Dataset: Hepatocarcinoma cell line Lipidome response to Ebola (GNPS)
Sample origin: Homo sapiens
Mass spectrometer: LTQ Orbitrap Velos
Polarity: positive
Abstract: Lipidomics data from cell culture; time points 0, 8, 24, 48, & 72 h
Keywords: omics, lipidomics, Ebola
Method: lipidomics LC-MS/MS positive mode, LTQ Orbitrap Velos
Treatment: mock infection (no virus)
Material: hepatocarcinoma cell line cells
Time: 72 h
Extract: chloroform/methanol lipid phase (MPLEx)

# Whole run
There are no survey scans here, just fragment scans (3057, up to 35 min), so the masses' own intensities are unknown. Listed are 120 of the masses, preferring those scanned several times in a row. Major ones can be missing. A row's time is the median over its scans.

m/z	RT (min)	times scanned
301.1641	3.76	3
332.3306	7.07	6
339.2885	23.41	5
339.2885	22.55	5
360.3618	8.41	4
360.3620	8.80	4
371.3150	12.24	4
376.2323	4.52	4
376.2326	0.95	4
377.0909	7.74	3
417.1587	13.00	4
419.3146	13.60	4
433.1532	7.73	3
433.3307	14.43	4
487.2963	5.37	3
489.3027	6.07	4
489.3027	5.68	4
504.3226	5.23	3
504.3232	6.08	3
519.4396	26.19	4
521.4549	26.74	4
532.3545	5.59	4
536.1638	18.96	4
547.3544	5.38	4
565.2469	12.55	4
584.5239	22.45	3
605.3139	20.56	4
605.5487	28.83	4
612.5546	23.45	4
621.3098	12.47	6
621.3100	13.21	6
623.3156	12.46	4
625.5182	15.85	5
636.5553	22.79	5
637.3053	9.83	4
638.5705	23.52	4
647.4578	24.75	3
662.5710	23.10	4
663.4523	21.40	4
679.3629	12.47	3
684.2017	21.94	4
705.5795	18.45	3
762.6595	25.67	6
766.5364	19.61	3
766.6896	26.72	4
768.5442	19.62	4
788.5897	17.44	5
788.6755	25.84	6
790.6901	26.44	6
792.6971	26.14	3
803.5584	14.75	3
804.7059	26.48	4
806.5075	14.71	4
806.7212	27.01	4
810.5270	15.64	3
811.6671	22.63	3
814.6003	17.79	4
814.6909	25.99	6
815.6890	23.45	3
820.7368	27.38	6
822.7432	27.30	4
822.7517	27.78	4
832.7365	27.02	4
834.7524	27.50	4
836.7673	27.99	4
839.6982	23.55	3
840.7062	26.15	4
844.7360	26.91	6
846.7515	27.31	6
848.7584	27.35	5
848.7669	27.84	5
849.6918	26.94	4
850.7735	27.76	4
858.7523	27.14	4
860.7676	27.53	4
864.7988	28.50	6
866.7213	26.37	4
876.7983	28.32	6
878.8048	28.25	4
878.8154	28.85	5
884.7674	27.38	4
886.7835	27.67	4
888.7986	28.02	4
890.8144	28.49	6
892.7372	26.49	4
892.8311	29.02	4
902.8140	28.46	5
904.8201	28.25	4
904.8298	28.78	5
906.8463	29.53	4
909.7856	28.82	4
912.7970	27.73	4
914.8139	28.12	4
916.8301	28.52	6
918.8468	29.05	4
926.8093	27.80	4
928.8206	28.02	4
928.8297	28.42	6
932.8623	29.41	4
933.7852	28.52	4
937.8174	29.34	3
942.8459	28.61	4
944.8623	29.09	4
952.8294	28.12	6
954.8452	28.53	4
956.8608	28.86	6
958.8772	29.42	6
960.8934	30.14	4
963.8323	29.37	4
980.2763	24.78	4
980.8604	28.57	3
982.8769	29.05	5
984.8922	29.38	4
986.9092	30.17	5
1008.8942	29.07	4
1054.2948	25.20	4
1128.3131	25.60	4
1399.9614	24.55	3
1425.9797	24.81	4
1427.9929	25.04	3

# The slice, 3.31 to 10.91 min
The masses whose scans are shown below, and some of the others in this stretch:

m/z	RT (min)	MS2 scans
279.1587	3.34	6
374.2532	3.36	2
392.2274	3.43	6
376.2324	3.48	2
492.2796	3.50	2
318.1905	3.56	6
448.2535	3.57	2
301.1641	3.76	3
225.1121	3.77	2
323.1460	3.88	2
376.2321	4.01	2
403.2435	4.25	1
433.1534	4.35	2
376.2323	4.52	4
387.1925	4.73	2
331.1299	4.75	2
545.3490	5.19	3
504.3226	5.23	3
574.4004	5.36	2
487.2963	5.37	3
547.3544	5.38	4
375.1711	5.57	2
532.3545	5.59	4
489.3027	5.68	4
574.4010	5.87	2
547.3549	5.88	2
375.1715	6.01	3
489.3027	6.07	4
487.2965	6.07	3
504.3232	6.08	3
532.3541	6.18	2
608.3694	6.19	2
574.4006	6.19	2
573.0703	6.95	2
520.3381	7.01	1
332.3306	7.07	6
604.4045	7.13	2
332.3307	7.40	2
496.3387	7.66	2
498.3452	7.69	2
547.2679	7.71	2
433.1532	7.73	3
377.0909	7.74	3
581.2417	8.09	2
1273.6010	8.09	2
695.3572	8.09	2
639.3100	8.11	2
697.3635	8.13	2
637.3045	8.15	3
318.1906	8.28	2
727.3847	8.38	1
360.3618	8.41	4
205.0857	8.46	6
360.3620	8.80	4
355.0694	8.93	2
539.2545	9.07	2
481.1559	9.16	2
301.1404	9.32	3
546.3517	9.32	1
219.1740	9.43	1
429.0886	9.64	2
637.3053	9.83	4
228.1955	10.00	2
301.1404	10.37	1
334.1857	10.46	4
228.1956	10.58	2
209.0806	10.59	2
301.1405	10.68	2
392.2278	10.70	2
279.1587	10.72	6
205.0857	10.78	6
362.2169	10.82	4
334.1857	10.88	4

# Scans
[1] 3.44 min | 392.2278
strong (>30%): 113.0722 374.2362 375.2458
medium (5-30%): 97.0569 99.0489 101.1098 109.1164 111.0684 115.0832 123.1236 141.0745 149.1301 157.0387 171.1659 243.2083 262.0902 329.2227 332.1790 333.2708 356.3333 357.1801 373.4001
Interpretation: Tentative composition C18H34NO8+. A better scan would help confirm this. Much of the strong signal is not assigned to this ion.

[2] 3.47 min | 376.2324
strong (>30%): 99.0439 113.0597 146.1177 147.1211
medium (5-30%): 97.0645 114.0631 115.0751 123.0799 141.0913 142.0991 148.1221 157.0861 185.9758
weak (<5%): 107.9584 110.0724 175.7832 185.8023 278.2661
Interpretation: Low-mass fragments fit 157.0861 C8H13O3+, 146.1177 C7H16NO2+, 141.0913 C8H13O2+, 115.0751 C6H11O2+, 113.0597 C6H9O2+, 99.0439 C5H7O2+. No formula scored well. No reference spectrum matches.

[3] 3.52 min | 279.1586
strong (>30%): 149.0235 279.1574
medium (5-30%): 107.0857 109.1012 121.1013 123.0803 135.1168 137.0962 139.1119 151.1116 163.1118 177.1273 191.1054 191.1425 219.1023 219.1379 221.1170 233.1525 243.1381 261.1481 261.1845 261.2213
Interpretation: Ion formula C16H23O4+; adduct and structure open. A better scan would help confirm this.
Assigned peaks:
279.1574: C16H23O4+ precursor
261.1481: C16H21O3+ loss of H2O
243.1381: C16H19O2+ loss of 2 H2O
233.1525: C15H21O2+ loss of CH2O2
221.1170: C13H17O3+ loss of C3H6O
219.1379: C14H19O2+ loss of C2H4O2
219.1023: C13H15O3+ loss of C3H8O
191.1425: C13H19O+ loss of C3H4O3
177.1273: C12H17O+
163.1118: C11H15O+
151.1116: C10H15O+
149.0235: C8H5O3+
139.1119: C9H15O+
137.0962: C9H13O+
135.1168: C10H15+
123.0803: C8H11O+
121.1013: C9H13+
109.1012: C8H13+
107.0857: C8H11+

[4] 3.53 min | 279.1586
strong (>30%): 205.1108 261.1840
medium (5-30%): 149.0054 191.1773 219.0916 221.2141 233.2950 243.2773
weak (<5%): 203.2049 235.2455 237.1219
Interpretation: Ion formula C16H23O4+; adduct and structure open. A better scan would help confirm this. Much of the strong signal is not assigned to this ion.

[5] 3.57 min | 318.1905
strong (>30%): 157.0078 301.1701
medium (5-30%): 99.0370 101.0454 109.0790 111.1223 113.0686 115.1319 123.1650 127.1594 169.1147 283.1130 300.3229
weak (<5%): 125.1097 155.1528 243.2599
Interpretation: Tentative composition C15H28NO6+. A better scan would help confirm this. Much of the strong signal is not assigned to this ion.

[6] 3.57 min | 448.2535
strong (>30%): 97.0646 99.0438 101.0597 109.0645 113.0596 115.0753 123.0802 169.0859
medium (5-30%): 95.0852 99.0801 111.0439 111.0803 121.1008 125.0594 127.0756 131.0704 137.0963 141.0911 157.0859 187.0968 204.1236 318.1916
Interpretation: Tentative composition C21H38NO9+.
Assigned peaks:
318.1916: C15H28NO6+
204.1236: C9H18NO4+
187.0968: C9H15O4+
169.0859: C9H13O3+
157.0859: C8H13O3+
141.0911: C8H13O2+
137.0963: C9H13O+
131.0704: C6H11O3+
127.0756: C7H11O2+
125.0594: C7H9O2+
123.0802: C8H11O+
121.1008: C9H13+
115.0753: C6H11O2+
113.0596: C6H9O2+
111.0803: C7H11O+
111.0439: C6H7O2+
109.0645: C7H9O+
101.0597: C5H9O2+
99.0801: C6H11O+
99.0438: C5H7O2+
97.0646: C6H9O+
95.0852: C7H11+

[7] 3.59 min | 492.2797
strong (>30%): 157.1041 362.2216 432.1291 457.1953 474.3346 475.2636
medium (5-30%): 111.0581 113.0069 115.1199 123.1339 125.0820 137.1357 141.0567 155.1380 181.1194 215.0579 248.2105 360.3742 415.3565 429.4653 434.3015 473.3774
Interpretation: Ion formula C23H42NO10+; adduct and structure open. A better scan would help confirm this. Much of the strong signal is not assigned to this ion.

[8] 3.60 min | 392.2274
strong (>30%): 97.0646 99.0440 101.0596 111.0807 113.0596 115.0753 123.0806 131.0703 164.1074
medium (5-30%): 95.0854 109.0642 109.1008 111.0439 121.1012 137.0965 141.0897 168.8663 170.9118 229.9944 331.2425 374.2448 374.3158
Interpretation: Tentative composition C18H34NO8+.
Assigned peaks:
164.1074: C10H14NO+
137.0965: C9H13O+
131.0703: C6H11O3+
123.0806: C8H11O+
121.1012: C9H13+
115.0753: C6H11O2+
113.0596: C6H9O2+
111.0807: C7H11O+
111.0439: C6H7O2+
109.1008: C8H13+
109.0642: C7H9O+
101.0596: C5H9O2+
99.0440: C5H7O2+
97.0646: C6H9O+
95.0854: C7H11+

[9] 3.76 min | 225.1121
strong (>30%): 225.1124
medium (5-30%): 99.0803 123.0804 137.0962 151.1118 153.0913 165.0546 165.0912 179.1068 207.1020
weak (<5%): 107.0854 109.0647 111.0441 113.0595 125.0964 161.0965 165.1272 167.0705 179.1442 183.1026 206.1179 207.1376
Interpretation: Likely formula C12H16O4 ([M+H]+, ion C12H17O4+).
Assigned peaks:
225.1124: C12H17O4+ precursor
207.1020: C12H15O3+ loss of H2O
179.1068: C11H15O2+ loss of CH2O2
167.0705: C9H11O3+ loss of C3H6O
165.0912: C10H13O2+ loss of C2H4O2
165.0546: C9H9O3+ loss of C3H8O
161.0965: C11H13O+ loss of CH2O2 + H2O
153.0913: C9H13O2+ loss of C3H4O2
151.1118: C10H15O+ loss of C2H2O3
137.0962: C9H13O+ loss of C3H4O3
125.0964: C8H13O+
123.0804: C8H11O+
113.0595: C6H9O2+
111.0441: C6H7O2+
109.0647: C7H9O+
107.0854: C8H11+
99.0803: C6H11O+

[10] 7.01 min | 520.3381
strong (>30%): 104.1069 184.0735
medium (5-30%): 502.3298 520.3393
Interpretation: [M+H]+ of LPC 18:2, C26H50NO7P (rule-based lipid annotation).
Assigned peaks:
520.3393: C26H51NO7P+ precursor
502.3298: C26H49NO6P+ loss of H2O
184.0735: C5H15NO4P+
104.1069: C5H14NO+

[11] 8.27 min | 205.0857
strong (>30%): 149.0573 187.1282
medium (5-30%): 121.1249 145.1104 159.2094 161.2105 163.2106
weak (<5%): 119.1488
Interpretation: Tentative composition C12H13O3+. A better scan would help confirm this. Much of the strong signal is not assigned to this ion.

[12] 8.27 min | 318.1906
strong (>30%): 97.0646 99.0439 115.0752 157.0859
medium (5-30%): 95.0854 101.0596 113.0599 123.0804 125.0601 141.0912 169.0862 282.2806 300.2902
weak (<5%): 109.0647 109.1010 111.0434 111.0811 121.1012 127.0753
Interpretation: Likely formula C15H24O6 ([M+NH4]+, ion C15H28NO6+).
Assigned peaks:
169.0862: C9H13O3+
157.0859: C8H13O3+
141.0912: C8H13O2+
127.0753: C7H11O2+
125.0601: C7H9O2+
123.0804: C8H11O+
121.1012: C9H13+
115.0752: C6H11O2+
113.0599: C6H9O2+
111.0811: C7H11O+
111.0434: C6H7O2+
109.1010: C8H13+
109.0647: C7H9O+
101.0596: C5H9O2+
99.0439: C5H7O2+
97.0646: C6H9O+
95.0854: C7H11+
Structure candidates for C15H24O6 [M+NH4]+, most likely first:
0.11 CC=COC1C(C2COC(C)(C)O2)OC2OC(C)(C)OC21
0.89 other

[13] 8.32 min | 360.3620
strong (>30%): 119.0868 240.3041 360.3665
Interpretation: Ion formula C25H46N+; adduct and structure open. A better scan would help confirm this. Much of the strong signal is not assigned to this ion.

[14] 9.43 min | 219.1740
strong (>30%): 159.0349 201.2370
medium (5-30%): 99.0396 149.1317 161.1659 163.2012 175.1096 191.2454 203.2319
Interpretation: Tentative composition C15H23O+. A better scan would help confirm this. Much of the strong signal is not assigned to this ion.

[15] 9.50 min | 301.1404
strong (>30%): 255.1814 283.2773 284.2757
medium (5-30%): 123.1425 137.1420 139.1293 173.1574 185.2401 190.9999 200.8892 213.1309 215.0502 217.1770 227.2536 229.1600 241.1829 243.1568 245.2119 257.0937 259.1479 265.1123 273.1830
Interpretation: Tentative composition C16H22NaO4+. A better scan would help confirm this. Much of the strong signal is not assigned to this ion.

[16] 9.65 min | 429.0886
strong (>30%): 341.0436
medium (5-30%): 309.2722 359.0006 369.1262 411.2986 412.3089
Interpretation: Reads as siloxane background ion. A better scan would help confirm this.

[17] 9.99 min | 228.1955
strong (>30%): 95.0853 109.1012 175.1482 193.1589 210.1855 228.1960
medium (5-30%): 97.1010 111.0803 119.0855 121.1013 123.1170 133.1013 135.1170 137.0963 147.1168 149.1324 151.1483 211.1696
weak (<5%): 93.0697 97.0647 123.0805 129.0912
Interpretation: Ion formula C13H26NO2+; adduct and structure open. Likely class: Fatty Acyls.
Assigned peaks:
228.1960: C13H26NO2+ precursor
211.1696: C13H23O2+ loss of NH3
210.1855: C13H24NO+ loss of H2O
193.1589: C13H21O+ loss of H2O + NH3
175.1482: C13H19+ loss of 2 H2O + NH3
151.1483: C11H19+ loss of C2H7NO2
149.1324: C11H17+
147.1168: C11H15+
135.1170: C10H15+
133.1013: C10H13+
129.0912: C7H13O2+ loss of C6H13N
123.1170: C9H15+
123.0805: C8H11O+
121.1013: C9H13+
119.0855: C9H11+
111.0803: C7H11O+
109.1012: C8H13+
97.1010: C7H13+
97.0647: C6H9O+
95.0853: C7H11+
93.0697: C7H9+

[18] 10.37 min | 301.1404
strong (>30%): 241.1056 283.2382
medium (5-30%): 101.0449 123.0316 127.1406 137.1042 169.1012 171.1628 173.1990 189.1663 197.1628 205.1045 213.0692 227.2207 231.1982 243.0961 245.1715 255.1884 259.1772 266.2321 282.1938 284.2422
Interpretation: Tentative composition C16H22NaO4+. A better scan would help confirm this. Much of the strong signal is not assigned to this ion.

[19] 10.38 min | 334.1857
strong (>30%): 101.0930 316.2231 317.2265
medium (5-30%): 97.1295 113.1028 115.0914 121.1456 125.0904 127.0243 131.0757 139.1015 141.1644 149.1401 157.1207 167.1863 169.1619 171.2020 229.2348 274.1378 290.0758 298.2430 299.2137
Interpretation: Ion formula C15H28NO7+; adduct and structure open. A better scan would help confirm this. Much of the strong signal is not assigned to this ion.

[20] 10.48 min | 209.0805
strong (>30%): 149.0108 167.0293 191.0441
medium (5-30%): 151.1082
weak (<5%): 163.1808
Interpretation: Tentative composition C11H13O4+. A better scan would help confirm this. Much of the strong signal is not assigned to this ion.

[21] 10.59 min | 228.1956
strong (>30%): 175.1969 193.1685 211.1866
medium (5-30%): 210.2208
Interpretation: Tentative composition C13H26NO2+. A better scan would help confirm this. Much of the strong signal is not assigned to this ion.

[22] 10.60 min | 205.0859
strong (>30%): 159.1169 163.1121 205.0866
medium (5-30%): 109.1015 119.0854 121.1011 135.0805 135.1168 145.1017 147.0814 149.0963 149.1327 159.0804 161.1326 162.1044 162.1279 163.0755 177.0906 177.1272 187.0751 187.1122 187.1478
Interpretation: Tentative composition C12H13O3+. A better scan would help confirm this.

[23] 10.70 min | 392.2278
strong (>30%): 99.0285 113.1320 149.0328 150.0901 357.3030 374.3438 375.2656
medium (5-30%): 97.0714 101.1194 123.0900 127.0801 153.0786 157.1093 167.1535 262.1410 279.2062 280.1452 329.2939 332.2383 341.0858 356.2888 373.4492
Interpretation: Low-mass fragments fit 167.1535 C10H19N2+, 113.1320 C8H17+. No formula scored well. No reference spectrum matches.

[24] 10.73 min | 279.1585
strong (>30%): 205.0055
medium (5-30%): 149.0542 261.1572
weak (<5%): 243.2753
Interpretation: Ion formula C16H23O4+; adduct and structure open. A better scan would help confirm this. Much of the strong signal is not assigned to this ion.

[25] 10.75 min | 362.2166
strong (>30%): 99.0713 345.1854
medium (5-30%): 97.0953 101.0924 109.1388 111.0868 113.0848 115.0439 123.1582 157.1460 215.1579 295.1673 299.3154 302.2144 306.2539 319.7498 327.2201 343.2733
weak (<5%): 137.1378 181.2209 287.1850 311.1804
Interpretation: Ion formula C17H32NO7+; adduct and structure open. A better scan would help confirm this.

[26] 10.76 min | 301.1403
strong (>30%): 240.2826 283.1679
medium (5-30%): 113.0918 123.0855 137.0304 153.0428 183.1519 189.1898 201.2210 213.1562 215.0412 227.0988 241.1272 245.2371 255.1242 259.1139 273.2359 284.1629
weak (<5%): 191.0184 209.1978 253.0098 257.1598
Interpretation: Tentative composition C16H22NaO4+. A better scan would help confirm this. Much of the strong signal is not assigned to this ion.

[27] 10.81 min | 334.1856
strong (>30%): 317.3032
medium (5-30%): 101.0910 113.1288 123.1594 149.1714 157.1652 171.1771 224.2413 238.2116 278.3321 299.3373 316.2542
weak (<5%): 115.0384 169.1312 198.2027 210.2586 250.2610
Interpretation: Tentative composition C15H28NO7+. A better scan would help confirm this. Much of the strong signal is not assigned to this ion.

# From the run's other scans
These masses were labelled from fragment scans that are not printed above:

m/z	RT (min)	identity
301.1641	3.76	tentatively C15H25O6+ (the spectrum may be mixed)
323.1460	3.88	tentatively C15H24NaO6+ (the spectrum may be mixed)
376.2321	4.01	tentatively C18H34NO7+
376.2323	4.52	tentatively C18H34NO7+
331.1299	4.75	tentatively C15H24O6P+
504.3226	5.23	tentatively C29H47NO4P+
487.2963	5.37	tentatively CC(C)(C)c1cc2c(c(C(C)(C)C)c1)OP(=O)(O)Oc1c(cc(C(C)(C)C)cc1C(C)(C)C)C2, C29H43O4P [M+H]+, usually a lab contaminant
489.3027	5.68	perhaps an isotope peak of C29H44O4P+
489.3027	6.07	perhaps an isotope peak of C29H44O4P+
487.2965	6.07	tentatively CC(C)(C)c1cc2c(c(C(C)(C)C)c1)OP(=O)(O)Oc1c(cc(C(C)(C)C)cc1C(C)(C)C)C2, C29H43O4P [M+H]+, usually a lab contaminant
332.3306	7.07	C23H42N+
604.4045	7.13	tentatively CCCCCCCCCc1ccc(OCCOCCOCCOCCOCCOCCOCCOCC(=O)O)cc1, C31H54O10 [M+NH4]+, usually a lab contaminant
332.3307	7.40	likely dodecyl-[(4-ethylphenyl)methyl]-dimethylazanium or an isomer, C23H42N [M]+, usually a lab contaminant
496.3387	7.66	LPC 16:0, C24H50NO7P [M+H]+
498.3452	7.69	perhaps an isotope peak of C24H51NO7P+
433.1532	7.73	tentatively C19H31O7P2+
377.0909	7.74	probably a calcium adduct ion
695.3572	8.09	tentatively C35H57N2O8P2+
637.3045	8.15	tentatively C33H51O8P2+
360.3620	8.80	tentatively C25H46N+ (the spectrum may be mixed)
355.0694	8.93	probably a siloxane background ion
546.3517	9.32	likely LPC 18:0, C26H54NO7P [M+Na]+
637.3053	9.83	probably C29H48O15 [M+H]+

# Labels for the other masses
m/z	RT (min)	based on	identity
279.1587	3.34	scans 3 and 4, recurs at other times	probably C16H23O4+ (perhaps background, or a peak's tail)
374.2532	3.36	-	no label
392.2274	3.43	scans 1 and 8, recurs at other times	tentatively C18H34NO8+ (the spectrum may be mixed) (perhaps background, or a peak's tail)
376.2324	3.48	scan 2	no label
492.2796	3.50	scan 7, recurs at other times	probably C23H42NO10+ (the spectrum may be mixed) (perhaps background, or a peak's tail)
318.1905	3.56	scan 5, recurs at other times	tentatively C15H28NO6+ (the spectrum may be mixed) (perhaps background, or a peak's tail)
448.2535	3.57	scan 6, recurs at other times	tentatively C21H38NO9+ (perhaps background, or a peak's tail)
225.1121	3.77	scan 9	probably C12H16O4 [M+H]+
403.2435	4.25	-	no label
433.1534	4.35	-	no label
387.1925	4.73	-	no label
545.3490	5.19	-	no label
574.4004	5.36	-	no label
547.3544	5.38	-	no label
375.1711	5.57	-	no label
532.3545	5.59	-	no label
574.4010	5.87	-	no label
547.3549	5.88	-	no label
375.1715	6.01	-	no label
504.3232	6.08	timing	probably [M+NH4]+ of the molecule that gives 487.2965 (C29H43O4P), usually a lab contaminant
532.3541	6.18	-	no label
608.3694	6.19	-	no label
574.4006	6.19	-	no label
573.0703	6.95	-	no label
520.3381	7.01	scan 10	LPC 18:2, C26H50NO7P [M+H]+
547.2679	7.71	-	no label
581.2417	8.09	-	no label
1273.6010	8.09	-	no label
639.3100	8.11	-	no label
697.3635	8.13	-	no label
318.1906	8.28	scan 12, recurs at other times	probably C15H24O6 [M+NH4]+ (perhaps background, or a peak's tail)
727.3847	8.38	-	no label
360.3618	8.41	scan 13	probably C25H46N+ (the spectrum may be mixed)
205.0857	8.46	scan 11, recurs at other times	tentatively C12H13O3+ (the spectrum may be mixed) (perhaps background, or a peak's tail)
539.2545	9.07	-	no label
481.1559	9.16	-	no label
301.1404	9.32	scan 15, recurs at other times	tentatively C16H22NaO4+ (the spectrum may be mixed) (perhaps background, or a peak's tail)
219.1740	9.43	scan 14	tentatively C15H23O+ (the spectrum may be mixed)
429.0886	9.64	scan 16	probably a siloxane background ion
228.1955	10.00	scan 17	C13H26NO2+
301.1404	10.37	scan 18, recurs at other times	tentatively C16H22NaO4+ (the spectrum may be mixed) (perhaps background, or a peak's tail)
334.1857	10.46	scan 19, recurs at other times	probably C15H28NO7+ (the spectrum may be mixed) (perhaps background, or a peak's tail)
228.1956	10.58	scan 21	tentatively C13H26NO2+ (the spectrum may be mixed)
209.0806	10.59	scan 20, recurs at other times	tentatively C11H13O4+ (the spectrum may be mixed) (perhaps background, or a peak's tail)
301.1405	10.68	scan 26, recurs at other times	tentatively C16H22NaO4+ (the spectrum may be mixed) (perhaps background, or a peak's tail)
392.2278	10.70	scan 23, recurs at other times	no label (perhaps background, or a peak's tail)
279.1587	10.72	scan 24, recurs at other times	probably C16H23O4+ (the spectrum may be mixed) (perhaps background, or a peak's tail)
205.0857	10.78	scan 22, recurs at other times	tentatively C12H13O3+ (perhaps background, or a peak's tail)
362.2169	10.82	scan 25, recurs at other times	probably C17H32NO7+ (perhaps background, or a peak's tail)
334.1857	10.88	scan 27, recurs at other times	tentatively C15H28NO7+ (the spectrum may be mixed) (perhaps background, or a peak's tail)

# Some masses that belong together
- At 6.07 min, 2 masses probably come from one molecule, tentatively CC(C)(C)c1cc2c(c(C(C)(C)C)c1)OP(=O)(O)Oc1c(cc(C(C)(C)C)cc1C(C)(C)C)C2 (C29H43O4P), usually a lab contaminant: 487.2965 [M+H]+ and 504.3232 [M+NH4]+.